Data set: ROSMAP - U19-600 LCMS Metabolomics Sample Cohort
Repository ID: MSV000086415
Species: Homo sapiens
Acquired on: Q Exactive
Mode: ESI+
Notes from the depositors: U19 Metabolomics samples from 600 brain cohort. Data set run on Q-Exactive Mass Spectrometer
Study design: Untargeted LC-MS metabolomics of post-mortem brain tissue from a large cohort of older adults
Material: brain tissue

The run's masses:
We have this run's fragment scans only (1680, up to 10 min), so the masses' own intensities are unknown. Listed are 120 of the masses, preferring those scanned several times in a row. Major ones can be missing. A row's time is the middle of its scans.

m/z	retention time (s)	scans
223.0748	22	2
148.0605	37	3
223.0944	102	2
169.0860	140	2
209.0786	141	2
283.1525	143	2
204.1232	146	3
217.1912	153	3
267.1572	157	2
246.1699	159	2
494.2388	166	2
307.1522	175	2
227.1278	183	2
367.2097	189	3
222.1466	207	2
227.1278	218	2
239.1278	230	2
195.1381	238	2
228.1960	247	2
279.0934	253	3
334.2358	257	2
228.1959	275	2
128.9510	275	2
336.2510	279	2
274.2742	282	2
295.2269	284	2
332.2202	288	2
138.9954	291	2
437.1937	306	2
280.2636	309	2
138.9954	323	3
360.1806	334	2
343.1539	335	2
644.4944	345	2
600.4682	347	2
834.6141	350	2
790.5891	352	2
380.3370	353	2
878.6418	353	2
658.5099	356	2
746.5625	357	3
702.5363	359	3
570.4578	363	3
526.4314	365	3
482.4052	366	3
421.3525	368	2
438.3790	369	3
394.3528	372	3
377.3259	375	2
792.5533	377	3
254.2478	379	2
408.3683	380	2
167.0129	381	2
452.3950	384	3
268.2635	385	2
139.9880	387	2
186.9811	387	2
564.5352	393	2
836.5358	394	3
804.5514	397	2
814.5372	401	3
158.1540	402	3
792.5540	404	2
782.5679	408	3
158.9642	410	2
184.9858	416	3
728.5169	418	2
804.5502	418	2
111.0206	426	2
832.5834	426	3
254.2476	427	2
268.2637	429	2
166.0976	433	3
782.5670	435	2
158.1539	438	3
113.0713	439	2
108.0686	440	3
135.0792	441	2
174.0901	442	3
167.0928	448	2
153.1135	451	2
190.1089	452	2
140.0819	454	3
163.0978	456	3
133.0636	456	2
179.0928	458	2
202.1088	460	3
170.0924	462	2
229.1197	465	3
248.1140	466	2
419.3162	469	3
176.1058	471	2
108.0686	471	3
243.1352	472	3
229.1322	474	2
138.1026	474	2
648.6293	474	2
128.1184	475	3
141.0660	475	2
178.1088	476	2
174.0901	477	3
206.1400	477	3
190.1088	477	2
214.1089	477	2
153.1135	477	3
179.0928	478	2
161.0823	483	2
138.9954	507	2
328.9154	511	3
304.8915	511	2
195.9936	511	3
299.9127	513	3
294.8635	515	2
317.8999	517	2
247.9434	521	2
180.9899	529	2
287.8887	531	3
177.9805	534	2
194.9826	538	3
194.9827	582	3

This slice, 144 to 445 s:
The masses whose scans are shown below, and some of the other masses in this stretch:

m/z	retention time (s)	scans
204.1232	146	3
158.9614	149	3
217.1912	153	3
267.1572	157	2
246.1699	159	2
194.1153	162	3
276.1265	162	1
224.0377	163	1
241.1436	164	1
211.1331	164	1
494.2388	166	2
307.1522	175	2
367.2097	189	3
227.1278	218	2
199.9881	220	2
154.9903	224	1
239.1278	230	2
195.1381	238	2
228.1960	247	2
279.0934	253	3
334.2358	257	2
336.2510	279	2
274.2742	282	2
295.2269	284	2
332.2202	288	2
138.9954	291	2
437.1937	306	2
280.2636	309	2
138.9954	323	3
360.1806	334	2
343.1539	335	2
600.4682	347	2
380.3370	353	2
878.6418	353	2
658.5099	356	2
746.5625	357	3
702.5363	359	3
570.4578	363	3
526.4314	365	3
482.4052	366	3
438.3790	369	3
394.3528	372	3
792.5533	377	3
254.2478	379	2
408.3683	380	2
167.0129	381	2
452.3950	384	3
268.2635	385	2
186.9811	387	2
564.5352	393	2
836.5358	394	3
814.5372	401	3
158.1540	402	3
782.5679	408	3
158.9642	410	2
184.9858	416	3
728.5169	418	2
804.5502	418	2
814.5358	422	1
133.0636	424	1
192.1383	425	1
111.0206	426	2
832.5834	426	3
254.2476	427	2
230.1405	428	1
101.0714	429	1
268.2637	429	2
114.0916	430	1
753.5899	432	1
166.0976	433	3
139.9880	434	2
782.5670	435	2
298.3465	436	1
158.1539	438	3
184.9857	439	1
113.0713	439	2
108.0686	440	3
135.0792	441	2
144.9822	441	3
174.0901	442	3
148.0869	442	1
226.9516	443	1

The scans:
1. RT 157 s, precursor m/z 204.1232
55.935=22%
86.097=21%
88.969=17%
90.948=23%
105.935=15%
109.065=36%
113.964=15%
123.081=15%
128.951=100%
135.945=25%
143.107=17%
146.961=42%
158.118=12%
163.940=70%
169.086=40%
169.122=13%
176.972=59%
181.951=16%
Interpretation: Best ion formula, uncertain: C9H18NO4+. Much of the strong signal is not assigned to this ion.

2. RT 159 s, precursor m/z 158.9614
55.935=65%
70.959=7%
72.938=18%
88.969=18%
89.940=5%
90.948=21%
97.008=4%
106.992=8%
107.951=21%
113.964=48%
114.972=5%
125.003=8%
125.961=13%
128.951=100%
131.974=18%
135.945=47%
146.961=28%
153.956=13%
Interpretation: Reads as salt cluster ion.

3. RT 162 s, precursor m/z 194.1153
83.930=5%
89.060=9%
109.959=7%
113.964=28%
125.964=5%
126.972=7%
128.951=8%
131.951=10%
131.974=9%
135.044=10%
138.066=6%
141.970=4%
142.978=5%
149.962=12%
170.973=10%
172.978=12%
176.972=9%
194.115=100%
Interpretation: Reads as inorganic or metal-containing ion. This scan alone may not settle the call.

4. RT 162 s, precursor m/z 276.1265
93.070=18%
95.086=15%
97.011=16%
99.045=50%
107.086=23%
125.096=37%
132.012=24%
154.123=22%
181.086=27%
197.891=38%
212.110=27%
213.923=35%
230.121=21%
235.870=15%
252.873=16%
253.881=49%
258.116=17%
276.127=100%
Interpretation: Ion C12H22NO4S+, likely [M+H]+ of C12H21NO4S; structure open.
Candidates for C12H21NO4S [M+H]+, with the chance of each: 2-(7-carboxyheptyl)-1,3-thiazolidine-4-carboxylic acid, O=C(O)CCCCCCCC1NC(C(=O)O)CS1 (0.49) | something else (0.51)
Peak formulas, by exact mass: 93.070 C7H9+ | 95.086 C7H11+ | 97.011 C5H5S+ | 99.045 C5H7O2+ | 107.086 C8H11+ | 125.096 C8H13O+ | 132.012 C4H6NO2S+ | 154.123 C9H16NO+ | 181.086 C10H13O3+ | 212.110 C11H18NOS+ (loss of CH2O2 + H2O) | 230.121 C11H20NO2S+ (loss of CH2O2) | 258.116 C12H20NO3S+ (loss of H2O) | 276.127 C12H22NO4S+ precursor

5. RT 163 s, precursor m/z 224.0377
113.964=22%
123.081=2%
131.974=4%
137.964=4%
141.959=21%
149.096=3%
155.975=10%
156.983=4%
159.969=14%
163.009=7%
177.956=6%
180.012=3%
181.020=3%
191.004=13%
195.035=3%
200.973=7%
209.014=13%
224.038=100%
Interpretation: Best ion formula, uncertain: C10H10NO3S+.
Peak formulas, by exact mass: 113.964 C3NO2S+ | 131.974 C3H2NO3S+ (loss of C7H8) | 156.983 C5H3NO3S+• | 163.009 C8H5NOS+• | 180.012 C8H6NO2S+ (loss of C2H4O) | 181.020 C8H7NO2S+• | 191.004 C9H5NO2S+• | 195.035 C9H9NO2S+• | 209.014 C9H7NO3S+• | 224.038 C10H10NO3S+ precursor

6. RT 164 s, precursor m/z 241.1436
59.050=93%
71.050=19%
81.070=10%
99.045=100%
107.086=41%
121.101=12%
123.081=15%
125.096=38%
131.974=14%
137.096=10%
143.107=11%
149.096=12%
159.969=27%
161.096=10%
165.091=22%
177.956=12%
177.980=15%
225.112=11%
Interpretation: Ion C13H21O4+, likely [M+H]+ of C13H20O4; structure open.
Candidates for C13H20O4 [M+H]+, with the chance of each: 6,6-dimethylundecane-2,5,7,10-tetrone, CC(=O)CCC(=O)C(C)(C)C(=O)CCC(C)=O (in silico) (0.13) | tridecane-2,5,9,12-tetrone, CC(=O)CCC(=O)CCCC(=O)CCC(C)=O (0.08) | CC12CCC3(OO1)C(C)(C)CCC(=O)C3(C)O2 (0.03) | something else (0.76)
Peak formulas, by exact mass: 59.050 C3H7O+ | 71.050 C4H7O+ | 81.070 C6H9+ | 99.045 C5H7O2+ | 107.086 C8H11+ | 121.101 C9H13+ | 123.081 C8H11O+ | 125.096 C8H13O+ | 137.096 C9H13O+ | 143.107 C8H15O2+ (loss of C5H6O2) | 149.096 C10H13O+ (loss of C3H8O3) | 161.096 C11H13O+ | 165.091 C10H13O2+ (loss of C3H8O2) | 225.112 C12H17O4+ (loss of CH4)

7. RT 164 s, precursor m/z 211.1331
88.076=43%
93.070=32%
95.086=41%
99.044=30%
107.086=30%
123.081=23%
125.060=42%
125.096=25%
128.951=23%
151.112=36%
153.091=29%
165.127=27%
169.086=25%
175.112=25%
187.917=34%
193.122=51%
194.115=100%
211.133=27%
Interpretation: Ion C12H19O3+, likely [M+H]+ of C12H18O3; structure open.
Peak formulas, by exact mass: 93.070 C7H9+ | 95.086 C7H11+ | 99.044 C5H7O2+ | 107.086 C8H11+ | 123.081 C8H11O+ (loss of C4H8O2) | 125.060 C7H9O2+ (loss of C5H10O) | 125.096 C8H13O+ (loss of C4H6O2) | 151.112 C10H15O+ (loss of C2H4O2) | 153.091 C9H13O2+ (loss of C3H6O) | 165.127 C11H17O+ (loss of CH2O2) | 169.086 C9H13O3+ (loss of C3H6) | 175.112 C12H15O+ (loss of 2 H2O) | 193.122 C12H17O2+ (loss of H2O) | 211.133 C12H19O3+ precursor

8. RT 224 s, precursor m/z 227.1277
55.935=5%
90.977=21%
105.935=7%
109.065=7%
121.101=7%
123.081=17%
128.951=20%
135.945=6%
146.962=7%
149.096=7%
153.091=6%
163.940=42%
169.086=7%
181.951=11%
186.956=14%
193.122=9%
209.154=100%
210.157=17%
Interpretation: Best ion formula, uncertain: C12H19O4+. Much of the strong signal is not assigned to this ion.

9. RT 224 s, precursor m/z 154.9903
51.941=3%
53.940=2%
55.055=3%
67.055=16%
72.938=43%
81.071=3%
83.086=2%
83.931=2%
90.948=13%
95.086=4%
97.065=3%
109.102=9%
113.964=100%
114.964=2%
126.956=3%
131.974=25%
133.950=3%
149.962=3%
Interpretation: Reads as inorganic or metal-containing ion.

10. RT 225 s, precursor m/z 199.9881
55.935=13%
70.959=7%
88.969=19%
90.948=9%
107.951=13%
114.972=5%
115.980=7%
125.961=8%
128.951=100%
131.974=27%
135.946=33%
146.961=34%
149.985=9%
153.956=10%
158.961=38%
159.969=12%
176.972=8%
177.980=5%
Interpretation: Reads as inorganic or metal-containing ion.

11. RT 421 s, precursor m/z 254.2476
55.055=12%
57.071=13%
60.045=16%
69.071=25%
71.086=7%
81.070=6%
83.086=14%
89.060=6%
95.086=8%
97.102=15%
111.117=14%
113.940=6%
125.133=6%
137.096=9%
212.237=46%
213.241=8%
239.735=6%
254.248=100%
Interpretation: Ion C16H32NO+, likely [M+H]+ of C16H31NO; structure open.
Peak formulas, by exact mass: 55.055 C4H7+ | 57.071 C4H9+ | 60.045 C2H6NO+ | 69.071 C5H9+ | 71.086 C5H11+ | 81.070 C6H9+ | 83.086 C6H11+ | 95.086 C7H11+ | 97.102 C7H13+ | 111.117 C8H15+ | 125.133 C9H17+ | 137.096 C9H13O+ | 212.237 C14H30N+ (loss of C2H2O) | 254.248 C16H32NO+ precursor

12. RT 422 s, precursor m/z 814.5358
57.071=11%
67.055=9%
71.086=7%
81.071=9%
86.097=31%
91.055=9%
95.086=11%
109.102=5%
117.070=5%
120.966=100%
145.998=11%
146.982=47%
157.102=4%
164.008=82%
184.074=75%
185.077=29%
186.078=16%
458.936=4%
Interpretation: Composition C45H78NNaO8P+; not identified further. Likely class: Glycerophospholipids. This ion alone may not settle the call.
Peak formulas, by exact mass: 57.071 C4H9+ | 67.055 C5H7+ | 71.086 C5H11+ | 81.071 C6H9+ | 86.097 C5H12N+ | 91.055 C7H7+ | 95.086 C7H11+ | 109.102 C8H13+ | 117.070 C9H9+ | 145.998 C2H6NNaO3P+ | 146.982 C2H5NaO4P+ | 157.102 C12H13+ | 164.008 C2H8NNaO4P+

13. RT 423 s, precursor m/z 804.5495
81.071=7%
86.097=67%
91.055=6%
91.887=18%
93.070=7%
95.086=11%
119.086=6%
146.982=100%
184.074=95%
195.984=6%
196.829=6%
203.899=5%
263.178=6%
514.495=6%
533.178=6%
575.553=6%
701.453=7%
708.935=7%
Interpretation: Best ion formula, uncertain: C44H80NNaO8P+. Likely class: Glycerophospholipids.
Peak formulas, by exact mass: 81.071 C6H9+ | 86.097 C5H12N+ | 91.055 C7H7+ | 93.070 C7H9+ | 95.086 C7H11+ | 119.086 C9H11+ | 146.982 C2H5NaO4P+ | 701.453 C39H67NaO7P+

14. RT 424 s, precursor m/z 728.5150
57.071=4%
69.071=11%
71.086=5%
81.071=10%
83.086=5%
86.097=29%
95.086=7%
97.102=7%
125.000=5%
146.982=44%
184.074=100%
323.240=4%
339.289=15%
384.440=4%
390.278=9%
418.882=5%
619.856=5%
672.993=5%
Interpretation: Low-mass fragments fit 97.102 C7H13+, 95.086 C7H11+, 86.097 C5H12N+, 81.071 C6H9+.

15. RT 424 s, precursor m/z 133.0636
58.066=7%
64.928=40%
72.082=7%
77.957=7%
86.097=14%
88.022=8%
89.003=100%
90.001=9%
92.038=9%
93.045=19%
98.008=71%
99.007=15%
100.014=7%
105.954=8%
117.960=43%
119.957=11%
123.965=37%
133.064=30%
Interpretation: Low-mass fragments fit 93.045 C5H5N2+.

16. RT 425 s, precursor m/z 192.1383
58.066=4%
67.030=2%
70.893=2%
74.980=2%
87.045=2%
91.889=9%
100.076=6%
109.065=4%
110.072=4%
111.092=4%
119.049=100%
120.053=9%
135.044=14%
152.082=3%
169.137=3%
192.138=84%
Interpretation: Composition C12H18NO+; not identified further. This scan alone may not settle the call.
Peak formulas, by exact mass: 100.076 C5H10NO+ (loss of C7H8) | 119.049 C8H7O+ (loss of C4H11N) | 192.138 C12H18NO+ precursor

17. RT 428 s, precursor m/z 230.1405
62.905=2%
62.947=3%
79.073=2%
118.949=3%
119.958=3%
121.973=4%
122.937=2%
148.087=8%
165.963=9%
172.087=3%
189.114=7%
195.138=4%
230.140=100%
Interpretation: Composition C12H16N5+; not identified further. This scan alone may not settle the call.

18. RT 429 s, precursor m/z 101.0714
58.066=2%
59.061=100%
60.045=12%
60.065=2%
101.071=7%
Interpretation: Ion C4H9N2O+, likely [M+H]+ of C4H8N2O; structure open. Likely class: Carboxylic acids and derivatives.
Candidates for C4H8N2O [M+H]+, with the chance of each: N-(1-aminoethylidene)acetamide, CC(=O)N=C(C)N (0.20) | N-(methyliminomethyl)acetamide, CN=CNC(C)=O (0.05) | something else (0.75)
Peak formulas, by exact mass: 59.061 C2H7N2+ (loss of C2H2O) | 60.045 C2H6NO+ (loss of C2H3N) | 101.071 C4H9N2O+ precursor

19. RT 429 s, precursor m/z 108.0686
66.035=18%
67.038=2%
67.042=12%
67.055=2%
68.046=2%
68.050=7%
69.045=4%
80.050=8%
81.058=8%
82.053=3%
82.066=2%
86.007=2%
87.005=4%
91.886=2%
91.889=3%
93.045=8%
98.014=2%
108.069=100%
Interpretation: Precursor loses HCN to 81.058. Low-mass fragments fit 93.045 C5H5N2+, 80.050 C5H6N+.

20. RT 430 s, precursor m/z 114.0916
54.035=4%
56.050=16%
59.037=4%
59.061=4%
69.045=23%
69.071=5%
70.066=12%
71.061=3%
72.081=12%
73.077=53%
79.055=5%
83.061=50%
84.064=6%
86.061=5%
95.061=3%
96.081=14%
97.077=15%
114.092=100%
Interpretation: Ion C6H12NO+, likely [M+H]+ of C6H11NO; structure open.

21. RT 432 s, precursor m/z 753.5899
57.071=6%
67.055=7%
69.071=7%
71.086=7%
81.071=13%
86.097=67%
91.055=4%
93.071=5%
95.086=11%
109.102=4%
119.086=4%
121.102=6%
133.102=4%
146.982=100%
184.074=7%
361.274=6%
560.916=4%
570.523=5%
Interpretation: Tentatively the lipid SM 36:1;O2 (C41H83N2O6P, [M+Na]+).
Peak formulas, by exact mass: 57.071 C4H9+ | 67.055 C5H7+ | 69.071 C5H9+ | 71.086 C5H11+ | 81.071 C6H9+ | 86.097 C5H12N+ | 91.055 C7H7+ | 93.071 C7H9+ | 95.086 C7H11+ | 109.102 C8H13+ | 119.086 C9H11+ | 121.102 C9H13+ | 146.982 C2H5NaO4P+ | 361.274 C23H37O3+ | 570.523 C36H69NNaO2+

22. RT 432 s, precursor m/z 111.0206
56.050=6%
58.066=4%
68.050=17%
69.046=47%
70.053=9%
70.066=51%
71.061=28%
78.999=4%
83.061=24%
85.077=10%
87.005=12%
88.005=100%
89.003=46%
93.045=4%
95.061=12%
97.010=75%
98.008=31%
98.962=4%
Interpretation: Unassigned.

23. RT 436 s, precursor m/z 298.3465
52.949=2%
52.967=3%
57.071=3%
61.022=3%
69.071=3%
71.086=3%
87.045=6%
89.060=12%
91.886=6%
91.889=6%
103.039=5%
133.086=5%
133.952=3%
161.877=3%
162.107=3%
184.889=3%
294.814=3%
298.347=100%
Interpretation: Low-mass fragments fit 89.060 C4H9O2+, 87.045 C4H7O2+, 71.086 C5H11+.

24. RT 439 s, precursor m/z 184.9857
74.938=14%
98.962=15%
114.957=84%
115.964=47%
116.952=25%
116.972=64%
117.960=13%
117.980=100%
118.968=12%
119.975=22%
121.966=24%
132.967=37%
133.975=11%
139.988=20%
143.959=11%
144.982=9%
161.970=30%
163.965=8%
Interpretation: Reads as inorganic or metal-containing ion. This scan alone may not settle the call.

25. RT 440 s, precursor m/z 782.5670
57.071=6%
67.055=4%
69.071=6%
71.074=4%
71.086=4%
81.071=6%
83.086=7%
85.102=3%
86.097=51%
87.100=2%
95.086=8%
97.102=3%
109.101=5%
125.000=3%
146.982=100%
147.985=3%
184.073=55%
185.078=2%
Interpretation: Ion C42H82NNaO8P+, likely [M+Na]+ of C42H82NO8P; structure open. Likely class: Glycerophospholipids.
Peak formulas, by exact mass: 57.071 C4H9+ | 69.071 C5H9+ | 71.086 C5H11+ | 81.071 C6H9+ | 83.086 C6H11+ | 86.097 C5H12N+ | 95.086 C7H11+ | 109.101 C8H13+ | 146.982 C2H5NaO4P+

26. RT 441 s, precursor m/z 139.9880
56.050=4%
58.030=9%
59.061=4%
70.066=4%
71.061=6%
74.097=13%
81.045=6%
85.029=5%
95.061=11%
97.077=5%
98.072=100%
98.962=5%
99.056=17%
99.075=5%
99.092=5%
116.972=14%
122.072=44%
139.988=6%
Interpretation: Reads as inorganic or metal-containing ion. This scan alone may not settle the call.

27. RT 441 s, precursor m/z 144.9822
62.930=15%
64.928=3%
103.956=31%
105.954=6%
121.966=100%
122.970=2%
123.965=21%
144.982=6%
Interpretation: Reads as inorganic or metal-containing ion.

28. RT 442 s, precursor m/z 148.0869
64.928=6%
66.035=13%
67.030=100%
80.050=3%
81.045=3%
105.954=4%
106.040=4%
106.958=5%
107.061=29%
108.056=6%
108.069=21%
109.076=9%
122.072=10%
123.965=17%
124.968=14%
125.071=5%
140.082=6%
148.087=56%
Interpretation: Best ion formula, uncertain: C8H10N3+.
Candidates for C8H9N3 [M+H]+, with the chance of each: 5,7-dimethylimidazo[1,2-a]pyrimidine, Cc1cc(C)n2ccnc2n1 (0.11) | something else (0.89)
Peak formulas, by exact mass: 66.035 C4H4N+ (loss of C4H6N2) | 67.030 C3H3N2+ (loss of C5H7N) | 106.040 C5H4N3+ (loss of C3H6) | 107.061 C6H7N2+ (loss of C2H3N) | 108.056 C5H6N3+ (loss of C3H4) | 108.069 C6H8N2+• | 109.076 C6H9N2+ (loss of C2HN) | 122.072 C6H8N3+ (loss of C2H2) | 148.087 C8H10N3+ precursor

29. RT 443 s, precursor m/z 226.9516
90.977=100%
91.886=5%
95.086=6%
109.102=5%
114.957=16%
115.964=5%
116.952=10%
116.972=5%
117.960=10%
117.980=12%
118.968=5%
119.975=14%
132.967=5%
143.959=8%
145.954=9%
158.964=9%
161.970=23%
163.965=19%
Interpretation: Reads as salt cluster ion.

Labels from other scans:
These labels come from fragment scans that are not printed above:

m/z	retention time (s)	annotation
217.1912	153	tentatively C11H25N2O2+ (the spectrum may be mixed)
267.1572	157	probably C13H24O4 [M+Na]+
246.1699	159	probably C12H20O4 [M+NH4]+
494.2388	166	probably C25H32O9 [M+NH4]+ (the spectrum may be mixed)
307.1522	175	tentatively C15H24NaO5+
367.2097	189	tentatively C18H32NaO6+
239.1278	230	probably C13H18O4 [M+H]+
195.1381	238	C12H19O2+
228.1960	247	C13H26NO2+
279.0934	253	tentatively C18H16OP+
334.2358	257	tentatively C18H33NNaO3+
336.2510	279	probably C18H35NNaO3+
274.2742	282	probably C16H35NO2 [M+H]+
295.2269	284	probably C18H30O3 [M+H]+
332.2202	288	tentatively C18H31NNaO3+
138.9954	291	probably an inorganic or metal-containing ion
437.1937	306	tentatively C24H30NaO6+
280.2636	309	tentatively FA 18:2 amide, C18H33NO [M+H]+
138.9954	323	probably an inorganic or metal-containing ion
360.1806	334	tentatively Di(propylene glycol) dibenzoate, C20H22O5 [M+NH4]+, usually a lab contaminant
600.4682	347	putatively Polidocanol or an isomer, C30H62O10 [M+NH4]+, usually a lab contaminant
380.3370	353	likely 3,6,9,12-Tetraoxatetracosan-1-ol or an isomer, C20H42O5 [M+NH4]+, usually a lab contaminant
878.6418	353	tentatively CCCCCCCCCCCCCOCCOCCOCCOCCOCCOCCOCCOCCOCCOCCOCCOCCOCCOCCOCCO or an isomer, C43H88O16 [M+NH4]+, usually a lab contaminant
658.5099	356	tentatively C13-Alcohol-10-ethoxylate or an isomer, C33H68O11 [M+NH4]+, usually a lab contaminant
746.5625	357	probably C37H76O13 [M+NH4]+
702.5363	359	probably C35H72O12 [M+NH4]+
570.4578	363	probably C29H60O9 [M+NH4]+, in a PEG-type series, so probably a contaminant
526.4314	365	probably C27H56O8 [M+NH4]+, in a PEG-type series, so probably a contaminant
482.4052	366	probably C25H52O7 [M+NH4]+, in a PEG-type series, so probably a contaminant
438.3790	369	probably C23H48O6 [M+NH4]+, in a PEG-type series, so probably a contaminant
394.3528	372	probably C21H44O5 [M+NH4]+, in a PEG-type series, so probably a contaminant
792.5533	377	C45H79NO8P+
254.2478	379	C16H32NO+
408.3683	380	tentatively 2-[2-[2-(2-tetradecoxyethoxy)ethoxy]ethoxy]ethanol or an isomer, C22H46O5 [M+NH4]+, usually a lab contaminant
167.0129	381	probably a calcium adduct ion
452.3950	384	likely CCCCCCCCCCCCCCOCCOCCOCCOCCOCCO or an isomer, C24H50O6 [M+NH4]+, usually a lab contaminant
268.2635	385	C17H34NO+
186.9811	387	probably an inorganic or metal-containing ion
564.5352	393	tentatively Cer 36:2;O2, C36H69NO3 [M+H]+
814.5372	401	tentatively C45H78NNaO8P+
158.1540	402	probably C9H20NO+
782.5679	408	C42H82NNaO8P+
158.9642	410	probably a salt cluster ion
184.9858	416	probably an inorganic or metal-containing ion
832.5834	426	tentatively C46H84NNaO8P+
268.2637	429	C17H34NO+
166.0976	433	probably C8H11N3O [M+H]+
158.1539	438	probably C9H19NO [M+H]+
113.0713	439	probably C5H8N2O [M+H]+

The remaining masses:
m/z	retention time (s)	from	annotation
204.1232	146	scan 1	tentatively C9H18NO4+ (the spectrum may be mixed)
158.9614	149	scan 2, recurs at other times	probably a salt cluster ion (perhaps background, or a peak's tail)
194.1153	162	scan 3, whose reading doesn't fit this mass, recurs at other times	unknown (perhaps background, or a peak's tail)
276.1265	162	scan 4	probably C12H21NO4S [M+H]+
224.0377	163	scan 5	tentatively C10H10NO3S+
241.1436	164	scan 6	probably C13H20O4 [M+H]+
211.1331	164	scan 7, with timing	probably [M+H-H2O]+ of the molecule that gives 246.1699 (C12H20O4)
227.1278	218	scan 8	tentatively C12H19O4+ (the spectrum may be mixed)
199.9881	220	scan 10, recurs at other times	probably an inorganic or metal-containing ion (perhaps background, or a peak's tail)
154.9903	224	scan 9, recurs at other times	probably an inorganic or metal-containing ion (perhaps background, or a peak's tail)
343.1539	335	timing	probably [M+H]+ of the molecule that gives 360.1806 (tentatively Di(propylene glycol) dibenzoate), usually a lab contaminant
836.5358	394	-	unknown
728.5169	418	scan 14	unknown
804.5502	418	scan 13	tentatively C44H80NNaO8P+
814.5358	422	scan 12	probably C45H78NNaO8P+
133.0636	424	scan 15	unknown
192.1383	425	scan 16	probably C12H18NO+
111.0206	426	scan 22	unknown
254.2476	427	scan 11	probably C16H31NO [M+H]+
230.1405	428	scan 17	probably C12H16N5+
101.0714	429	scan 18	probably C4H8N2O [M+H]+
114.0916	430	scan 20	probably C6H11NO [M+H]+
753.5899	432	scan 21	tentatively SM 36:1;O2, C41H83N2O6P [M+Na]+
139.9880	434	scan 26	probably an inorganic or metal-containing ion
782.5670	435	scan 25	probably C42H82NO8P [M+Na]+
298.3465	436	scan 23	unknown
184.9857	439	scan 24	probably an inorganic or metal-containing ion
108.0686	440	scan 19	unknown
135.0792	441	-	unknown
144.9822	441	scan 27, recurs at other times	probably an inorganic or metal-containing ion (perhaps background, or a peak's tail)
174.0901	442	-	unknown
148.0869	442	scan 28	tentatively C8H10N3+
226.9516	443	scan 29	probably a salt cluster ion

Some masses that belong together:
- At 159 s, 2 masses probably come from one molecule, C12H20O4: 246.1699 [M+NH4]+ and 211.1331 [M+H-H2O]+.
- At 334 s, 2 masses probably come from one molecule, tentatively Di(propylene glycol) dibenzoate (C20H22O5), usually a lab contaminant: 360.1806 [M+NH4]+ and 343.1539 [M+H]+.